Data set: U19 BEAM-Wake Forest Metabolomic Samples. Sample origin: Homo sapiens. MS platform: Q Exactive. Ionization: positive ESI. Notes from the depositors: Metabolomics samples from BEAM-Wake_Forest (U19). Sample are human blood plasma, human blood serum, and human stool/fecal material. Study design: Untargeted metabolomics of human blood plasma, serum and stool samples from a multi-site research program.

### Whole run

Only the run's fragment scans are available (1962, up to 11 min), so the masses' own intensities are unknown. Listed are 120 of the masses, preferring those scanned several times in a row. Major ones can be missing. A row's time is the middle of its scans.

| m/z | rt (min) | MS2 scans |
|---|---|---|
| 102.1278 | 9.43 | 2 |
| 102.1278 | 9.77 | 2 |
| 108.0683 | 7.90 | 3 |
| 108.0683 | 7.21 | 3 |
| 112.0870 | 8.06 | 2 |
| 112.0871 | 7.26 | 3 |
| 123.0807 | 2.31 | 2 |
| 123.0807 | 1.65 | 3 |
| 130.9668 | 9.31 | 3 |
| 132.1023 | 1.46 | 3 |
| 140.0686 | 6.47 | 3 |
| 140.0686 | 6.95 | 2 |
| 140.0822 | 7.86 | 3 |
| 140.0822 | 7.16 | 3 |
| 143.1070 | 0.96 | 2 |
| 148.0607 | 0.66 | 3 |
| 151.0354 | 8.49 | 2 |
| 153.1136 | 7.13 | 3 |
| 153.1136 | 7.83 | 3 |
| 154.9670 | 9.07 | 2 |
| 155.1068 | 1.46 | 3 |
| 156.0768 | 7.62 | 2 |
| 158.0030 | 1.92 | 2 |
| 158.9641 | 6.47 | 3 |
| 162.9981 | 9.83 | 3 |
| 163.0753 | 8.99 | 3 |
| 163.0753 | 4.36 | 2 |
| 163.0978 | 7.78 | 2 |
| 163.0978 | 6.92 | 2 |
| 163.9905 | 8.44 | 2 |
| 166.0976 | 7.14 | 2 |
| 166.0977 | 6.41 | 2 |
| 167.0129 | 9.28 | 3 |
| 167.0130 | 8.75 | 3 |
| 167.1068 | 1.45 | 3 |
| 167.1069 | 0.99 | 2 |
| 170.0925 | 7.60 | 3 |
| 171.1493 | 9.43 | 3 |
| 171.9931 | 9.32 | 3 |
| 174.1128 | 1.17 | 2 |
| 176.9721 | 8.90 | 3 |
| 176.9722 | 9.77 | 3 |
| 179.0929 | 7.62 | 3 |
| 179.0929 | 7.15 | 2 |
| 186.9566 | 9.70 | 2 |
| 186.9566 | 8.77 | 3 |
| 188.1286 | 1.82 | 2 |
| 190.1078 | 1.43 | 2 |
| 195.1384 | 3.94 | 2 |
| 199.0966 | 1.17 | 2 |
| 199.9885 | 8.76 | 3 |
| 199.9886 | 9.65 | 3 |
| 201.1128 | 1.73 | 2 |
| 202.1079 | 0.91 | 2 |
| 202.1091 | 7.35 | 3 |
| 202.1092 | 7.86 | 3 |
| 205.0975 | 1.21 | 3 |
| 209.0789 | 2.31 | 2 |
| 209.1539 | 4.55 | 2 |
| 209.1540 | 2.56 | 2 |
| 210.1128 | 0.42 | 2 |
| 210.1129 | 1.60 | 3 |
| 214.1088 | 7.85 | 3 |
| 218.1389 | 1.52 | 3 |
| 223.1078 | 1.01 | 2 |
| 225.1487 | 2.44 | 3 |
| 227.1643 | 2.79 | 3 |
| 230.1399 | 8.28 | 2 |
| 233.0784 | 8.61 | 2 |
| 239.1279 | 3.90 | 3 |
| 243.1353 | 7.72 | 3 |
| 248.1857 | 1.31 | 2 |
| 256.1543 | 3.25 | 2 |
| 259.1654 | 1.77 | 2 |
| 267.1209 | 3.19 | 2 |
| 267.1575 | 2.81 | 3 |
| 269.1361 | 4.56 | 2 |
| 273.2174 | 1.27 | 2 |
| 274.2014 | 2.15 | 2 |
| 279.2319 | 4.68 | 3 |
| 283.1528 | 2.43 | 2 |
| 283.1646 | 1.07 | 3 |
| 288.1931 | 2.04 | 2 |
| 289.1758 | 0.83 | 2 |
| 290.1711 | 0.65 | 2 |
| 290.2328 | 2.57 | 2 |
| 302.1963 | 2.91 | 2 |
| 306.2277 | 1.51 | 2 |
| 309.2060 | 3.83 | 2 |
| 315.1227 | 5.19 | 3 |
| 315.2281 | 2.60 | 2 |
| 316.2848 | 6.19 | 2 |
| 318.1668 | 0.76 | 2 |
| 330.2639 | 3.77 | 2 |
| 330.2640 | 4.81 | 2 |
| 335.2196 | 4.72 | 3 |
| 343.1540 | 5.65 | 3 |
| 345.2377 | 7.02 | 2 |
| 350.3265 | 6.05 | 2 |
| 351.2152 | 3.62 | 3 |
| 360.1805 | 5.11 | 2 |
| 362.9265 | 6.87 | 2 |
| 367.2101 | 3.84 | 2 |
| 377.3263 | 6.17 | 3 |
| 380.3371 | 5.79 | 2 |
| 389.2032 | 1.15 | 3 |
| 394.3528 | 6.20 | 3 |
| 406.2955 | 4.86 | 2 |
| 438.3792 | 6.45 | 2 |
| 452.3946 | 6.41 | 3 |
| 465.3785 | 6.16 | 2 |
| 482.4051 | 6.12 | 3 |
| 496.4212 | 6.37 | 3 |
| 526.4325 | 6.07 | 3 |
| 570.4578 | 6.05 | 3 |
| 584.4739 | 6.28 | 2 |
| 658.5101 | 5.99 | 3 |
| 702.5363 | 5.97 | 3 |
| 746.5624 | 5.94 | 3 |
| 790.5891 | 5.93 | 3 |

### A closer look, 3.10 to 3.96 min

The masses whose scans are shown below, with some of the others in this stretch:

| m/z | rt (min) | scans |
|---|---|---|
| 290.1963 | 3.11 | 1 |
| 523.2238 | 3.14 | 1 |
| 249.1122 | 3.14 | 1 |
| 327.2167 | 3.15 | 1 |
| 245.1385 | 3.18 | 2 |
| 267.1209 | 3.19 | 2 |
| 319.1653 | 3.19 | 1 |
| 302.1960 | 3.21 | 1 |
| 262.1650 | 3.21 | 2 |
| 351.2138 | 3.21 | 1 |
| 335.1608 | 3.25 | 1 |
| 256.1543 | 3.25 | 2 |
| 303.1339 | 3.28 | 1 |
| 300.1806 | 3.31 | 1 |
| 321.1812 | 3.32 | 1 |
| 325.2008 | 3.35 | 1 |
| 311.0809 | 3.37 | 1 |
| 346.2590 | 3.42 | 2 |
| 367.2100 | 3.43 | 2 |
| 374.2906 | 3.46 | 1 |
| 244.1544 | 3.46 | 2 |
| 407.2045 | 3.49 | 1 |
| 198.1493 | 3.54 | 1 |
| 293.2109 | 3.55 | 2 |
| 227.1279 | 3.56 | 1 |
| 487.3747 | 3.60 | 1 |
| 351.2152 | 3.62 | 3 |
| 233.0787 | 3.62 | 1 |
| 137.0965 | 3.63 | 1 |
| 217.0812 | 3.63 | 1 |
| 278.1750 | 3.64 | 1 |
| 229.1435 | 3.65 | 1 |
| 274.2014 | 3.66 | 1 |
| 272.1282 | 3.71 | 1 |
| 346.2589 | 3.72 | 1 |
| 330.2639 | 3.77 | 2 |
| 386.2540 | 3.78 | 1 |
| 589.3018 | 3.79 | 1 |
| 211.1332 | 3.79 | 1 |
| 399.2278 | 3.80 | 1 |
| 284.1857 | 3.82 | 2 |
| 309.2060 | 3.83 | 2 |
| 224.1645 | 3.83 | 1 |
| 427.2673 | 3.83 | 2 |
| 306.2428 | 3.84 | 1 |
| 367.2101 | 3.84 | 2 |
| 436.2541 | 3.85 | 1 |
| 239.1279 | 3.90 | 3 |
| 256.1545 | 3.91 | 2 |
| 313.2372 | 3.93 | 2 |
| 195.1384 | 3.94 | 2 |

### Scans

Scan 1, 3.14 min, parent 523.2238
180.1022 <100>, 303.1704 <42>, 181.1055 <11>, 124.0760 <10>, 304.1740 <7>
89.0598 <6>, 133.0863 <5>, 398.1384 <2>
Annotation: By mass alone: 124.0760 C7H10NO+, 89.0598 C4H9O2+.

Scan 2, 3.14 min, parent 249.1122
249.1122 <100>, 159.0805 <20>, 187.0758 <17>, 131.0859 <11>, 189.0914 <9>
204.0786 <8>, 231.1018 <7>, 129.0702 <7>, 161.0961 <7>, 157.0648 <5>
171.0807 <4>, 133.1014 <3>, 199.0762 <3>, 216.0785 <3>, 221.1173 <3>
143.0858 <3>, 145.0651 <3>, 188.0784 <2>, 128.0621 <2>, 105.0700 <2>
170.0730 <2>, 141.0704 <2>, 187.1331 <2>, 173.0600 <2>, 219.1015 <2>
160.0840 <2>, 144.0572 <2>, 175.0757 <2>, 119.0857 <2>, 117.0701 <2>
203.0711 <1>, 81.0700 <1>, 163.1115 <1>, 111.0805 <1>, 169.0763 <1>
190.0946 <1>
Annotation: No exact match. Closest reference: 1-[3-hydroxy-2-(2-hydroxypropan-2-yl)-2,3-dihydro-1-benzofuran-5-yl]ethanone, CC(=O)c1ccc2c(c1)C(O)C(C(C)(C)O)O2 ([M+H-H2O]+ 219.1016), shifted by +30.0106 (+CH2O). That gives C14H17O4+. The link is tentative.
Peak assignments:
- 81.0700 C6H9+ (C8H8O4 lost)
- 105.0700 C8H9+ (C6H8O4 lost)
- 111.0805 C7H11O+ (C7H6O3 lost)
- 119.0857 C9H11+ (C5H6O4 lost)
- 129.0702 C10H9+ (C4H8O4 lost)
- 131.0859 C10H11+ (C4H6O4 lost)
- 133.1014 C10H13+ (C4H4O4 lost)
- 141.0704 C11H9+ (C3H8O4 lost)
- 145.0651 C10H9O+ (C4H8O3 lost)
- 157.0648 C11H9O+ (C3H8O3 lost)
- 159.0805 C11H11O+ (C3H6O3 lost)
- 161.0961 C11H13O+ (C3H4O3 lost)
- 163.1115 C11H15O+ (C3H2O3 lost)
- 171.0807 C12H11O+ (C2H6O3 lost)
- 175.0757 C11H11O2+ (C3H6O2 lost)
- 187.0758 C12H11O2+ (C2H6O2 lost)
- 189.0914 C12H13O2+ (C2H4O2 lost)
- 199.0762 C13H11O2+
- 204.0786 C12H12O3+•
- 216.0785 C13H12O3+•
- 219.1015 C13H15O3+ (CH2O lost)
- 231.1018 C14H15O3+ (H2O lost)
- 249.1122 C14H17O4+ precursor

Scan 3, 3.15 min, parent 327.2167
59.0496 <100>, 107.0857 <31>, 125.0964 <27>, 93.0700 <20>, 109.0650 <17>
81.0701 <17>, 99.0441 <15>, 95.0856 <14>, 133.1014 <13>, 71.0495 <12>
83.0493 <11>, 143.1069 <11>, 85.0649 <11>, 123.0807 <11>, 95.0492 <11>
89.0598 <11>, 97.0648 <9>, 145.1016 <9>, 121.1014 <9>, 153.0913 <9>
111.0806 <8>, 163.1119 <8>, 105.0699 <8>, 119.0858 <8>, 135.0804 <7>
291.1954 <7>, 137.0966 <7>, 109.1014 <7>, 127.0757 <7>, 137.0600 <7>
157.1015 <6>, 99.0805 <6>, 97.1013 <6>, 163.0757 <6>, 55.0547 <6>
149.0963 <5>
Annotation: C18H31O5+; most likely C18H30O5 as [M+H]+. No structure assigned.
Peak assignments:
- 55.0547 C4H7+
- 59.0496 C3H7O+
- 71.0495 C4H7O+
- 81.0701 C6H9+
- 83.0493 C5H7O+
- 85.0649 C5H9O+
- 93.0700 C7H9+
- 95.0492 C6H7O+
- 95.0856 C7H11+
- 97.0648 C6H9O+
- 97.1013 C7H13+
- 99.0441 C5H7O2+
- 99.0805 C6H11O+
- 105.0699 C8H9+
- 107.0857 C8H11+
- 109.0650 C7H9O+
- 109.1014 C8H13+
- 111.0806 C7H11O+
- 119.0858 C9H11+
- 121.1014 C9H13+
- 123.0807 C8H11O+
- 125.0964 C8H13O+
- 127.0757 C7H11O2+
- 133.1014 C10H13+ (C8H18O5 lost)
- 135.0804 C9H11O+ (C9H20O4 lost)
- 137.0600 C8H9O2+ (C10H22O3 lost)
- 137.0966 C9H13O+ (C9H18O4 lost)
- 143.1069 C8H15O2+ (C10H16O3 lost)
- 145.1016 C11H13+
- 149.0963 C10H13O+ (C8H18O4 lost)
- 153.0913 C9H13O2+ (C9H18O3 lost)
- 157.1015 C12H13+
- 163.0757 C10H11O2+
- 163.1119 C11H15O+ (C7H16O4 lost)
- 291.1954 C18H27O3+ (2 H2O lost)

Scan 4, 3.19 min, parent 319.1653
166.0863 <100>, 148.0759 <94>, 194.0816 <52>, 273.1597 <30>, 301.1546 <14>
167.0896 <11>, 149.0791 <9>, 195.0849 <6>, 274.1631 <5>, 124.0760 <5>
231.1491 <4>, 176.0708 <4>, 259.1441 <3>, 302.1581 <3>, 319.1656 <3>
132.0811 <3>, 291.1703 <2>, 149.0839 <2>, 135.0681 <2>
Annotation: C17H23N2O4+; most likely C17H22N2O4 as [M+H]+. No structure assigned.
Peak assignments:
- 124.0760 C7H10NO+ (C10H13NO3 lost)
- 148.0759 C9H10NO+ (C8H13NO3 lost)
- 166.0863 C9H12NO2+ (C8H11NO2 lost)
- 194.0816 C10H12NO3+ (C7H11NO lost)
- 231.1491 C14H19N2O+ (C3H4O3 lost)
- 273.1597 C16H21N2O2+ (CH2O2 lost)
- 301.1546 C17H21N2O3+ (H2O lost)
- 319.1656 C17H23N2O4+ precursor

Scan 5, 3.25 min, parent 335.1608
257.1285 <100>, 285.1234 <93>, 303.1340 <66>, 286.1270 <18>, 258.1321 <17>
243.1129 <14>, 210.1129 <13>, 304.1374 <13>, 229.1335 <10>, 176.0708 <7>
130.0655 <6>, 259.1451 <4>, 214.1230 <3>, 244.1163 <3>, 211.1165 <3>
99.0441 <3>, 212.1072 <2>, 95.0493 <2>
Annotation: C17H23N2O5+; most likely C17H22N2O5 as [M+H]+. No structure assigned.
Peak assignments:
- 130.0655 C9H8N+
- 176.0708 C10H10NO2+ (C7H13NO3 lost)
- 210.1129 C11H16NO3+ (C6H7NO2 lost)
- 229.1335 C14H17N2O+ (C3H6O4 lost)
- 243.1129 C14H15N2O2+ (C3H8O3 lost)
- 257.1285 C15H17N2O2+ (C2H6O3 lost)
- 285.1234 C16H17N2O3+
- 303.1340 C16H19N2O4+ (CH4O lost)

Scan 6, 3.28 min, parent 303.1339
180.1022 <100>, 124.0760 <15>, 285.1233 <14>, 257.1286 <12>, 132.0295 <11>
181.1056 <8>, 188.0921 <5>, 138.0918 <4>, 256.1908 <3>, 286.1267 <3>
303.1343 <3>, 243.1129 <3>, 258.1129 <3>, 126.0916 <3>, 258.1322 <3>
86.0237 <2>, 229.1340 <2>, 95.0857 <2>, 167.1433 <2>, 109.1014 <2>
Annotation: Composition C16H19N2O4+; not identified further.
Peak assignments:
- 124.0760 C7H10NO+ (C9H9NO3 lost)
- 132.0295 C4H6NO4+ (C12H13N lost)
- 138.0918 C8H12NO+ (C8H7NO3 lost)
- 180.1022 C10H14NO2+ (C6H5NO2 lost)
- 188.0921 C8H14NO4+ (C8H5N lost)
- 257.1286 C15H17N2O2+ (CH2O2 lost)
- 285.1233 C16H17N2O3+ (H2O lost)
- 303.1343 C16H19N2O4+ precursor

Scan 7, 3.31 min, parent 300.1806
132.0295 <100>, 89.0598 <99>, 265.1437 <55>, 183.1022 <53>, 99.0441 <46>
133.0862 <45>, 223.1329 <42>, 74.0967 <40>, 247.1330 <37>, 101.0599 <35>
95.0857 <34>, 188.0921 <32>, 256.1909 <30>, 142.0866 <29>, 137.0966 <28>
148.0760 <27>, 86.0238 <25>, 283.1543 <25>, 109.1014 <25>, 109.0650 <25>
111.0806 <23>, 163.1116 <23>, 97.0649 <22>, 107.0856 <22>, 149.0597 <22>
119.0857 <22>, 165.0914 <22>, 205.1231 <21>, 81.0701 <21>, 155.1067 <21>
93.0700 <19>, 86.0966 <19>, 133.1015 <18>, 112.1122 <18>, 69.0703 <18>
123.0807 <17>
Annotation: Composition C15H26NO5+; not identified further.
Peak assignments:
- 69.0703 C5H9+
- 81.0701 C6H9+
- 89.0598 C4H9O2+
- 93.0700 C7H9+
- 95.0857 C7H11+
- 97.0649 C6H9O+
- 99.0441 C5H7O2+
- 101.0599 C5H9O2+ (C10H17NO3 lost)
- 107.0856 C8H11+ (C7H15NO5 lost)
- 109.0650 C7H9O+ (C8H17NO4 lost)
- 109.1014 C8H13+ (C7H13NO5 lost)
- 111.0806 C7H11O+ (C8H15NO4 lost)
- 119.0857 C9H11+ (C6H15NO5 lost)
- 123.0807 C8H11O+ (C7H15NO4 lost)
- 133.0862 C6H13O3+ (C9H13NO2 lost)
- 133.1015 C10H13+ (C5H13NO5 lost)
- 137.0966 C9H13O+ (C6H13NO4 lost)
- 149.0597 C9H9O2+
- 155.1067 C9H15O2+ (C6H11NO3 lost)
- 163.1116 C11H15O+ (C4H11NO4 lost)
- 165.0914 C10H13O2+ (C5H13NO3 lost)
- 183.1022 C10H15O3+ (C5H11NO2 lost)
- 188.0921 C8H14NO4+ (C7H12O lost)
- 205.1231 C13H17O2+
- 223.1329 C13H19O3+ (C2H7NO2 lost)
- 247.1330 C15H19O3+ (2 H2O + NH3 lost)
- 256.1909 C14H26NO3+ (CO2 lost)
- 265.1437 C15H21O4+ (H2O + NH3 lost)
- 283.1543 C15H23O5+ (NH3 lost)

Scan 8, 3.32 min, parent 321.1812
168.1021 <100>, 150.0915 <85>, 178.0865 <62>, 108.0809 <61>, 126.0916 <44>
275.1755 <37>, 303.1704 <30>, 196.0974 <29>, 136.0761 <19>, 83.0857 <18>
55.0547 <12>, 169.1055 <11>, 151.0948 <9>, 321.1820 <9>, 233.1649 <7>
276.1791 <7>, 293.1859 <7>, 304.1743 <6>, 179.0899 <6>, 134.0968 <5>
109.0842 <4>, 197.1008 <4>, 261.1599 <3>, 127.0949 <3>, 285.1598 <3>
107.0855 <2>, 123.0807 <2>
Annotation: Composition C17H25N2O4+; not identified further.
Peak assignments:
- 55.0547 C4H7+
- 83.0857 C6H11+
- 108.0809 C7H10N+
- 126.0916 C7H12NO+ (C10H13NO3 lost)
- 134.0968 C9H12N+ (C8H13NO4 lost)
- 136.0761 C8H10NO+ (C9H15NO3 lost)
- 150.0915 C9H12NO+ (C8H13NO3 lost)
- 168.1021 C9H14NO2+ (C8H11NO2 lost)
- 178.0865 C10H12NO2+ (C7H13NO2 lost)
- 196.0974 C10H14NO3+ (C7H11NO lost)
- 233.1649 C14H21N2O+ (C3H4O3 lost)
- 275.1755 C16H23N2O2+ (CH2O2 lost)
- 293.1859 C16H25N2O3+ (CO lost)
- 303.1704 C17H23N2O3+ (H2O lost)
- 321.1820 C17H25N2O4+ precursor

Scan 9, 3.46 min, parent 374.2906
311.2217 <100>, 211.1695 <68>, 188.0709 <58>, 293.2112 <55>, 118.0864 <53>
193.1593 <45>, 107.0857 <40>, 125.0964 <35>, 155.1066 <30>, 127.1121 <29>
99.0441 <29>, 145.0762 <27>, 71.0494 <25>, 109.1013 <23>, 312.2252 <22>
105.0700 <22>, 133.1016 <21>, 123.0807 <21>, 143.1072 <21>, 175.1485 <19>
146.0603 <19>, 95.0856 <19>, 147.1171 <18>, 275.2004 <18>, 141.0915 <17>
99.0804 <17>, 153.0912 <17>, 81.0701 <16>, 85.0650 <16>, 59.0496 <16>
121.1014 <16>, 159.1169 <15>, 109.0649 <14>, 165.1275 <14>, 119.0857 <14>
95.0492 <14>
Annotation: Composition C20H40NO5+; not identified further.
Peak assignments:
- 59.0496 C3H7O+
- 71.0494 C4H7O+
- 81.0701 C6H9+
- 85.0650 C5H9O+
- 95.0492 C6H7O+
- 95.0856 C7H11+
- 99.0441 C5H7O2+
- 99.0804 C6H11O+
- 105.0700 C8H9+
- 107.0857 C8H11+
- 109.0649 C7H9O+
- 109.1013 C8H13+
- 119.0857 C9H11+
- 121.1014 C9H13+
- 123.0807 C8H11O+
- 125.0964 C8H13O+
- 127.1121 C8H15O+
- 133.1016 C10H13+
- 141.0915 C8H13O2+
- 143.1072 C8H15O2+
- 147.1171 C11H15+
- 153.0912 C9H13O2+
- 155.1066 C9H15O2+
- 159.1169 C12H15+
- 165.1275 C11H17O+
- 175.1485 C13H19+
- 193.1593 C13H21O+
- 211.1695 C13H23O2+ (C7H17NO3 lost)
- 275.2004 C18H27O2+
- 293.2112 C18H29O3+
- 311.2217 C18H31O4+

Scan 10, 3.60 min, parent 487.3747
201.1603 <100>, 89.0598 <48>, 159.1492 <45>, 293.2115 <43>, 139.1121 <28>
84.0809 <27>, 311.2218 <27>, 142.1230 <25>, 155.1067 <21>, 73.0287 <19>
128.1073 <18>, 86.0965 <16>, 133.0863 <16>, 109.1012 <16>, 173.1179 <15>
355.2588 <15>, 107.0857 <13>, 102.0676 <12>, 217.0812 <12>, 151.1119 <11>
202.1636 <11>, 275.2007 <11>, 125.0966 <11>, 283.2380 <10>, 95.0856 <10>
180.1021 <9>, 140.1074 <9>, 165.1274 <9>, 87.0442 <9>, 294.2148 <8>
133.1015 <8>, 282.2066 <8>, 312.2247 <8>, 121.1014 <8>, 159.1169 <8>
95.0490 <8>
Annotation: Candidate ion formulas, none certain: C26H51N2O6+ 0.74. If C26H51N2O6+: fragments: 355.2588 C19H35N2O4+, 311.2218 C18H31O4+, 283.2380 C16H31N2O2+, 282.2066 C16H28NO3+, 201.1603 C10H21N2O2+, 180.1021 C10H14NO2+, 173.1179 C9H17O3+, 165.1274 C11H17O+, 159.1492 C8H19N2O+, 159.1169 C12H15+, 155.1067 C9H15O2+, 151.1119 C10H15O+, 142.1230 C8H16NO+, 140.1074 C8H14NO+, 139.1121 C9H15O+, 133.1015 C10H13+, 128.1073 C7H14NO+, 125.0966 C8H13O+, 121.1014 C9H13+, 109.1012 C8H13+, 107.0857 C8H11+, 95.0856 C7H11+, 95.0490 C6H7O+, 87.0442 C4H7O2+, 86.0965 C5H12N+, 84.0809 C5H10N+, 73.0287 C3H5O2+.

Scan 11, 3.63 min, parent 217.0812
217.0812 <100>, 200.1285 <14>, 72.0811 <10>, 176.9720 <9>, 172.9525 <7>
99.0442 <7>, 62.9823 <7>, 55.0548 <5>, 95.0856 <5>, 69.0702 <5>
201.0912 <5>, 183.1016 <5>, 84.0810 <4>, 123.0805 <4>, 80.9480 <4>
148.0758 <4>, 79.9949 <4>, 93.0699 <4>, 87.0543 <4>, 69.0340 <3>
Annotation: By mass alone: 99.0442 C5H7O2+, 84.0810 C5H10N+, 72.0811 C4H10N+, 69.0340 C4H5O+, 55.0548 C4H7+.

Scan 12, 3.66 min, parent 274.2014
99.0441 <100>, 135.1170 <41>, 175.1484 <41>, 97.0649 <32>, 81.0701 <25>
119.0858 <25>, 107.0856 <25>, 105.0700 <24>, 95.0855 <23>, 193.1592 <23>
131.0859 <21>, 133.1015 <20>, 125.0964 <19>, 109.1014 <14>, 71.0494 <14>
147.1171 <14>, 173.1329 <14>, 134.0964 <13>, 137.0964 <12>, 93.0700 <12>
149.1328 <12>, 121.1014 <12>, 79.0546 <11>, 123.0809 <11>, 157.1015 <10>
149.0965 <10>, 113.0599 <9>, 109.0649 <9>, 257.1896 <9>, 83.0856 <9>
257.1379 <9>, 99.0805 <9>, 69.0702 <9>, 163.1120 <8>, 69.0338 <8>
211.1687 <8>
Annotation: Composition C14H28NO4+; not identified further.
Peak assignments:
- 69.0338 C4H5O+
- 69.0702 C5H9+
- 71.0494 C4H7O+
- 79.0546 C6H7+
- 81.0701 C6H9+ (C8H19NO4 lost)
- 83.0856 C6H11+ (C8H17NO4 lost)
- 93.0700 C7H9+
- 95.0855 C7H11+ (C7H17NO4 lost)
- 97.0649 C6H9O+ (C8H19NO3 lost)
- 99.0441 C5H7O2+ (C9H21NO2 lost)
- 99.0805 C6H11O+ (C8H17NO3 lost)
- 105.0700 C8H9+
- 107.0856 C8H11+
- 109.0649 C7H9O+
- 109.1014 C8H13+ (C6H15NO4 lost)
- 113.0599 C6H9O2+ (C8H19NO2 lost)
- 119.0858 C9H11+
- 121.1014 C9H13+
- 123.0809 C8H11O+
- 125.0964 C8H13O+ (C6H15NO3 lost)
- 131.0859 C10H11+
- 133.1015 C10H13+
- 135.1170 C10H15+
- 137.0964 C9H13O+
- 147.1171 C11H15+
- 149.0965 C10H13O+
- 149.1328 C11H17+
- 157.1015 C12H13+
- 163.1120 C11H15O+
- 173.1329 C13H17+
- 175.1484 C13H19+
- 193.1592 C13H21O+
- 211.1687 C13H23O2+ (CH5NO2 lost)

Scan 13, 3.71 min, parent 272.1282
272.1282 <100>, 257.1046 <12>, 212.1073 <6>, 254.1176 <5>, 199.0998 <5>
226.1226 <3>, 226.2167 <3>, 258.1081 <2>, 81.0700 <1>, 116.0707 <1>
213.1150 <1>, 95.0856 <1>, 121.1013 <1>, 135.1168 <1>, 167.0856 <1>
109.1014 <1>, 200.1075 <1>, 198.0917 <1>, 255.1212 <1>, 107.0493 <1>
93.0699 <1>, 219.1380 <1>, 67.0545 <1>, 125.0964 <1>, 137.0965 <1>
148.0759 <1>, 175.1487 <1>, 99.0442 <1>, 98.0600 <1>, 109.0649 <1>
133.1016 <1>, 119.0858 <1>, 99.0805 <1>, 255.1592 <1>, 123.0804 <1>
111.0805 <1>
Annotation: Composition C16H18NO3+; not identified further.
Peak assignments:
- 67.0545 C5H7+
- 81.0700 C6H9+ (C10H9NO3 lost)
- 93.0699 C7H9+ (C9H9NO3 lost)
- 95.0856 C7H11+ (C9H7NO3 lost)
- 98.0600 C5H8NO+ (C11H10O2 lost)
- 99.0442 C5H7O2+ (C11H11NO lost)
- 99.0805 C6H11O+ (C10H7NO2 lost)
- 107.0493 C7H7O+ (C9H11NO2 lost)
- 109.0649 C7H9O+ (C9H9NO2 lost)
- 109.1014 C8H13+ (C8H5NO3 lost)
- 111.0805 C7H11O+ (C9H7NO2 lost)
- 116.0707 C5H10NO2+ (C11H8O lost)
- 119.0858 C9H11+ (C7H7NO3 lost)
- 121.1013 C9H13+ (C7H5NO3 lost)
- 123.0804 C8H11O+ (C8H7NO2 lost)
- 125.0964 C8H13O+ (C8H5NO2 lost)
- 133.1016 C10H13+ (C6H5NO3 lost)
- 135.1168 C10H15+ (C6H3NO3 lost)
- 137.0965 C9H13O+ (C7H5NO2 lost)
- 148.0759 C9H10NO+ (C7H8O2 lost)
- 167.0856 C13H11+ (C3H7NO3 lost)
- 198.0917 C13H12NO+ (C3H6O2 lost)
- 199.0998 C13H13NO+•
- 200.1075 C13H14NO+ (C3H4O2 lost)
- 212.1073 C14H14NO+ (C2H4O2 lost)
- 213.1150 C14H15NO+•
- 226.1226 C15H16NO+ (CH2O2 lost)
- 254.1176 C16H16NO2+ (H2O lost)
- 257.1046 C15H15NO3+•
- 272.1282 C16H18NO3+ precursor

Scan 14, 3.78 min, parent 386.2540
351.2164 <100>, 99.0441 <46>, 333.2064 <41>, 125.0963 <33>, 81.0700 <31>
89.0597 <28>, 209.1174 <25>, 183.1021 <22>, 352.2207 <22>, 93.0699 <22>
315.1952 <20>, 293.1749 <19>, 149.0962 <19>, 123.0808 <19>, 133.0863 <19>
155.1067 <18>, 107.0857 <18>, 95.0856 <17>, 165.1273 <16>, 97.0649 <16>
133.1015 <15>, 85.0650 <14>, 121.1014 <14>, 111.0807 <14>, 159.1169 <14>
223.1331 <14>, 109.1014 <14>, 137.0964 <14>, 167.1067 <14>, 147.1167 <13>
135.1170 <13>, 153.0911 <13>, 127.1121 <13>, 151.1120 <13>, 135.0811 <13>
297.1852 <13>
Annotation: Tentative composition C20H36NO6+.
Peak assignments:
- 81.0700 C6H9+
- 85.0650 C5H9O+
- 89.0597 C4H9O2+
- 93.0699 C7H9+
- 95.0856 C7H11+
- 97.0649 C6H9O+
- 99.0441 C5H7O2+
- 107.0857 C8H11+
- 109.1014 C8H13+
- 111.0807 C7H11O+
- 121.1014 C9H13+
- 123.0808 C8H11O+
- 125.0963 C8H13O+
- 127.1121 C8H15O+
- 133.0863 C6H13O3+
- 133.1015 C10H13+
- 135.0811 C9H11O+
- 135.1170 C10H15+
- 137.0964 C9H13O+
- 147.1167 C11H15+
- 149.0962 C10H13O+
- 151.1120 C10H15O+
- 153.0911 C9H13O2+
- 155.1067 C9H15O2+
- 159.1169 C12H15+
- 165.1273 C11H17O+
- 167.1067 C10H15O2+
- 183.1021 C10H15O3+
- 209.1174 C12H17O3+ (C8H19NO3 lost)
- 223.1331 C13H19O3+ (C7H17NO3 lost)
- 293.1749 C17H25O4+
- 297.1852 C20H25O2+
- 315.1952 C20H27O3+
- 333.2064 C20H29O4+ (2 H2O + NH3 lost)
- 351.2164 C20H31O5+ (H2O + NH3 lost)

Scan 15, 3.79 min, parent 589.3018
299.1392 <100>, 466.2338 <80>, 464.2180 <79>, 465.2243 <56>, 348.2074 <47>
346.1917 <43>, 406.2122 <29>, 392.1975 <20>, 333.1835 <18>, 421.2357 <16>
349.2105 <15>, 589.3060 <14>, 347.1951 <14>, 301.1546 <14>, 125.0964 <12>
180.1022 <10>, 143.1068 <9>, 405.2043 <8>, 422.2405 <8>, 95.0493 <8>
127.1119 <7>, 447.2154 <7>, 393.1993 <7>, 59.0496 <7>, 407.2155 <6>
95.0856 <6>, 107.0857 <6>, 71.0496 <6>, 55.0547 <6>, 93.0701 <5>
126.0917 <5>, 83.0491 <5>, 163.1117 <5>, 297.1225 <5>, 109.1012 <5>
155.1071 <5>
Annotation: C33H41N4O6+; most likely C33H40N4O6 as [M+H]+. No structure assigned. Likely class: Tetrapyrroles and derivatives.
Peak assignments:
- 55.0547 C4H7+
- 59.0496 C3H7O+
- 71.0496 C4H7O+
- 83.0491 C5H7O+
- 93.0701 C7H9+
- 95.0493 C6H7O+
- 95.0856 C7H11+
- 107.0857 C8H11+
- 109.1012 C8H13+
- 125.0964 C8H13O+
- 126.0917 C7H12NO+
- 127.1119 C8H15O+
- 143.1068 C8H15O2+
- 155.1071 C9H15O2+
- 163.1117 C11H15O+
- 180.1022 C10H14NO2+
- 299.1392 C17H19N2O3+
- 301.1546 C17H21N2O3+
- 333.1835 C21H23N3O+•
- 346.1917 C22H24N3O+
- 348.2074 C22H26N3O+
- 392.1975 C23H26N3O3+ (C10H15NO3 lost)
- 406.2122 C24H28N3O3+ (C9H13NO3 lost)
- 421.2357 C25H31N3O3+•
- 464.2180 C26H30N3O5+ (C7H11NO lost)
- 466.2338 C26H32N3O5+ (C7H9NO lost)
- 589.3060 C33H41N4O6+ precursor

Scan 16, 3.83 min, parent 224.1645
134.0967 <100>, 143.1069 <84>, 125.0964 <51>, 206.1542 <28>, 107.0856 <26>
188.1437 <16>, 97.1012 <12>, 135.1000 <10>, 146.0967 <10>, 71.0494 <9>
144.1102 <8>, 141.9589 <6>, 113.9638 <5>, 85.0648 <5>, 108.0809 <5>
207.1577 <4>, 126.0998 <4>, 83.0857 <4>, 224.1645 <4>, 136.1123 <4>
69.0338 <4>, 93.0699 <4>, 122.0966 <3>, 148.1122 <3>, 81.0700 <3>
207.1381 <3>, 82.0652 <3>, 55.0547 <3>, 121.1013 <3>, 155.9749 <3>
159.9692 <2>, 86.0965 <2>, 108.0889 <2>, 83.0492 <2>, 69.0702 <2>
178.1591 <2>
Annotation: Composition C13H22NO2+; not identified further.
Peak assignments:
- 71.0494 C4H7O+ (C9H15NO lost)
- 83.0857 C6H11+ (C7H11NO2 lost)
- 85.0648 C5H9O+ (C8H13NO lost)
- 97.1012 C7H13+ (C6H9NO2 lost)
- 107.0856 C8H11+ (C5H11NO2 lost)
- 108.0809 C7H10N+ (C6H12O2 lost)
- 125.0964 C8H13O+ (C5H9NO lost)
- 134.0967 C9H12N+ (C4H10O2 lost)
- 143.1069 C8H15O2+ (C5H7N lost)
- 146.0967 C10H12N+
- 188.1437 C13H18N+ (2 H2O lost)
- 206.1542 C13H20NO+ (H2O lost)
- 224.1645 C13H22NO2+ precursor

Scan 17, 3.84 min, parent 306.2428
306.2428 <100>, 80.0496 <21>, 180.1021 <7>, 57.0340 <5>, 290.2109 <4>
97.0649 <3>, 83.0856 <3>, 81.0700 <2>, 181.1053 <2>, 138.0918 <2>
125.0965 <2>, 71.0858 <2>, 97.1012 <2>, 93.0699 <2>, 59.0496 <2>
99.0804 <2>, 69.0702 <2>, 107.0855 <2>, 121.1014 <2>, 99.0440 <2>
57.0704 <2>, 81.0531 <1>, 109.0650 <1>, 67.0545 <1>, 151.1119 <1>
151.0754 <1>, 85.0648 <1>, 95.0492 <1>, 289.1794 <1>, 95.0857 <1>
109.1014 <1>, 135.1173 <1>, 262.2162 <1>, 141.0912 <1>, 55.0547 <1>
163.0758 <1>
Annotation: Composition C19H32NO2+; not identified further.
Peak assignments:
- 55.0547 C4H7+
- 57.0340 C3H5O+
- 57.0704 C4H9+
- 59.0496 C3H7O+
- 67.0545 C5H7+
- 69.0702 C5H9+
- 71.0858 C5H11+
- 80.0496 C5H6N+
- 81.0700 C6H9+
- 83.0856 C6H11+
- 85.0648 C5H9O+
- 93.0699 C7H9+
- 95.0492 C6H7O+
- 95.0857 C7H11+
- 97.0649 C6H9O+
- 97.1012 C7H13+
- 99.0440 C5H7O2+
- 99.0804 C6H11O+
- 107.0855 C8H11+ (C11H21NO2 lost)
- 109.0650 C7H9O+ (C12H23NO lost)
- 109.1014 C8H13+ (C11H19NO2 lost)
- 121.1014 C9H13+ (C10H19NO2 lost)
- 125.0965 C8H13O+ (C11H19NO lost)
- 135.1173 C10H15+ (C9H17NO2 lost)
- 138.0918 C8H12NO+ (C11H20O lost)
- 141.0912 C8H13O2+ (C11H19N lost)
- 151.0754 C9H11O2+ (C10H21N lost)
- 151.1119 C10H15O+ (C9H17NO lost)
- 163.0758 C10H11O2+ (C9H21N lost)
- 180.1021 C10H14NO2+ (C9H18 lost)
- 262.2162 C17H28NO+ (C2H4O lost)
- 290.2109 C18H28NO2+ (CH4 lost)
- 306.2428 C19H32NO2+ precursor

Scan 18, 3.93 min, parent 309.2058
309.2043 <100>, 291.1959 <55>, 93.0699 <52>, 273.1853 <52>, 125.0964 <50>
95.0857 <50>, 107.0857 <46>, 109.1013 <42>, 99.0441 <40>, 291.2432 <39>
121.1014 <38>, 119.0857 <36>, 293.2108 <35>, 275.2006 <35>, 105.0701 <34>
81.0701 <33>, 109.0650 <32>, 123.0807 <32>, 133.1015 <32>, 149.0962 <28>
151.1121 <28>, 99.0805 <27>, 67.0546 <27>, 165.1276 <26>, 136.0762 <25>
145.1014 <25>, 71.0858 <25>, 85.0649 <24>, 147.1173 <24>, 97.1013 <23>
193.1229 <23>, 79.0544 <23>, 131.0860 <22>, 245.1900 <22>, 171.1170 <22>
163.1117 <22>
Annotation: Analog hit: FA 18:3;O2 | [M+H-H2O]+ | delta +15.9949 | +O. Ion formula C18H29O4+. The scaffold is a hypothesis.
Peak assignments:
- 67.0546 C5H7+
- 79.0544 C6H7+
- 81.0701 C6H9+
- 85.0649 C5H9O+
- 93.0699 C7H9+
- 95.0857 C7H11+
- 97.1013 C7H13+
- 99.0441 C5H7O2+
- 99.0805 C6H11O+
- 105.0701 C8H9+
- 107.0857 C8H11+
- 109.0650 C7H9O+
- 109.1013 C8H13+
- 119.0857 C9H11+ (C9H18O4 lost)
- 121.1014 C9H13+ (C9H16O4 lost)
- 123.0807 C8H11O+ (C10H18O3 lost)
- 125.0964 C8H13O+ (C10H16O3 lost)
- 131.0860 C10H11+ (C8H18O4 lost)
- 133.1015 C10H13+ (C8H16O4 lost)
- 145.1014 C11H13+ (C7H16O4 lost)
- 147.1173 C11H15+ (C7H14O4 lost)
- 149.0962 C10H13O+ (C8H16O3 lost)
- 151.1121 C10H15O+ (C8H14O3 lost)
- 163.1117 C11H15O+ (C7H14O3 lost)
- 193.1229 C12H17O2+ (C6H12O2 lost)
- 291.1959 C18H27O3+ (H2O lost)
- 309.2043 C18H29O4+ precursor

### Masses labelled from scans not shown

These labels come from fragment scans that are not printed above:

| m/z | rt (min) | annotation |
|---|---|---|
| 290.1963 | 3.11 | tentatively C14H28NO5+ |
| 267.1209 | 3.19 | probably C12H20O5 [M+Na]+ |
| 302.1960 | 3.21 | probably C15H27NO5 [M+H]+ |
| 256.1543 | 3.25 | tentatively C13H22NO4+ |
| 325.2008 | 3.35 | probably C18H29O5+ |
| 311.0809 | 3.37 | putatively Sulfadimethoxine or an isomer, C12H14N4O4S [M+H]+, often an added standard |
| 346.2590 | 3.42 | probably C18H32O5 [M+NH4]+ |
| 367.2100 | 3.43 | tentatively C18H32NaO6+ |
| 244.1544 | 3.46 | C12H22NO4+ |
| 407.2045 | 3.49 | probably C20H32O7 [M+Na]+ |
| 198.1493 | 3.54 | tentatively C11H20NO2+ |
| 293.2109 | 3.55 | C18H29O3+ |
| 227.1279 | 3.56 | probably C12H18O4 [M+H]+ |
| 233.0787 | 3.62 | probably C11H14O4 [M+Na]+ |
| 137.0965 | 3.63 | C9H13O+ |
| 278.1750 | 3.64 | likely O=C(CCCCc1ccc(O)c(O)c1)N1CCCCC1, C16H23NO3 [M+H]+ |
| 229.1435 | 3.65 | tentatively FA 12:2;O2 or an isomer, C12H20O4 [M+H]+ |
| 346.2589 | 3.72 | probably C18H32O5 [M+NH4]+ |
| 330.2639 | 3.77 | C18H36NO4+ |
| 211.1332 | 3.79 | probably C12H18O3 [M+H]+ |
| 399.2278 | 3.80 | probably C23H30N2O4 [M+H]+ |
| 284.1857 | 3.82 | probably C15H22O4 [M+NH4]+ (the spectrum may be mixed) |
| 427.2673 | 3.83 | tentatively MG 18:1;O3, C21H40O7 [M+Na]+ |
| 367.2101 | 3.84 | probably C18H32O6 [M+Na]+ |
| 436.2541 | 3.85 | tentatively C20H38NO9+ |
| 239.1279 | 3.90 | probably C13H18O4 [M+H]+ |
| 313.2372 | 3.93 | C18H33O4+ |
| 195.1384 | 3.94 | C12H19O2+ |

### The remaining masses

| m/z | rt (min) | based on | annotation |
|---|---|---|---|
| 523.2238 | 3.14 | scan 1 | unknown |
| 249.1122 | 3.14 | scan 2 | C14H17O4+ |
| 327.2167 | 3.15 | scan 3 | probably C18H30O5 [M+H]+ |
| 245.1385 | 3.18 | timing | probably [M+H]+ of the molecule that gives 267.1209 (C12H20O5) |
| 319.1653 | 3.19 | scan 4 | probably C17H22N2O4 [M+H]+ |
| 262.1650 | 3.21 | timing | probably [M+NH4]+ of the molecule that gives 267.1209 (C12H20O5) |
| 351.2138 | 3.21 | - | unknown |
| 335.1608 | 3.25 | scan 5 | probably C17H22N2O5 [M+H]+ |
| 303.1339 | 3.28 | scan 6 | C16H19N2O4+ |
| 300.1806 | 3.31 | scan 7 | C15H26NO5+ |
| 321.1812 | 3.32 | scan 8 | C17H25N2O4+ |
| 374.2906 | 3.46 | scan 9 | C20H40NO5+ |
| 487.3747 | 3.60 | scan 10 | unknown |
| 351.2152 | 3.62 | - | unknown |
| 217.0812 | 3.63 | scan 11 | unknown |
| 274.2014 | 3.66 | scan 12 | C14H28NO4+ |
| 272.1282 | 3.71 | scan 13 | C16H18NO3+ |
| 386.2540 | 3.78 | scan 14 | tentatively C20H36NO6+ |
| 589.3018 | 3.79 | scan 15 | probably C33H40N4O6 [M+H]+ |
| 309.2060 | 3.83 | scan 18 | C18H29O4+ |
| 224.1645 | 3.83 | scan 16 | C13H22NO2+ |
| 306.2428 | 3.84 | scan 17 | C19H32NO2+ |
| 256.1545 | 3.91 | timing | probably [M+NH4]+ of the molecule that gives 239.1279 (C13H18O4) |

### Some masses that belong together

- At 3.19 min, 3 masses probably come from one molecule, C12H20O5: 267.1209 [M+Na]+, 245.1385 [M+H]+ and 262.1650 [M+NH4]+.
- At 3.90 min, 2 masses probably come from one molecule, C13H18O4: 239.1279 [M+H]+ and 256.1545 [M+NH4]+.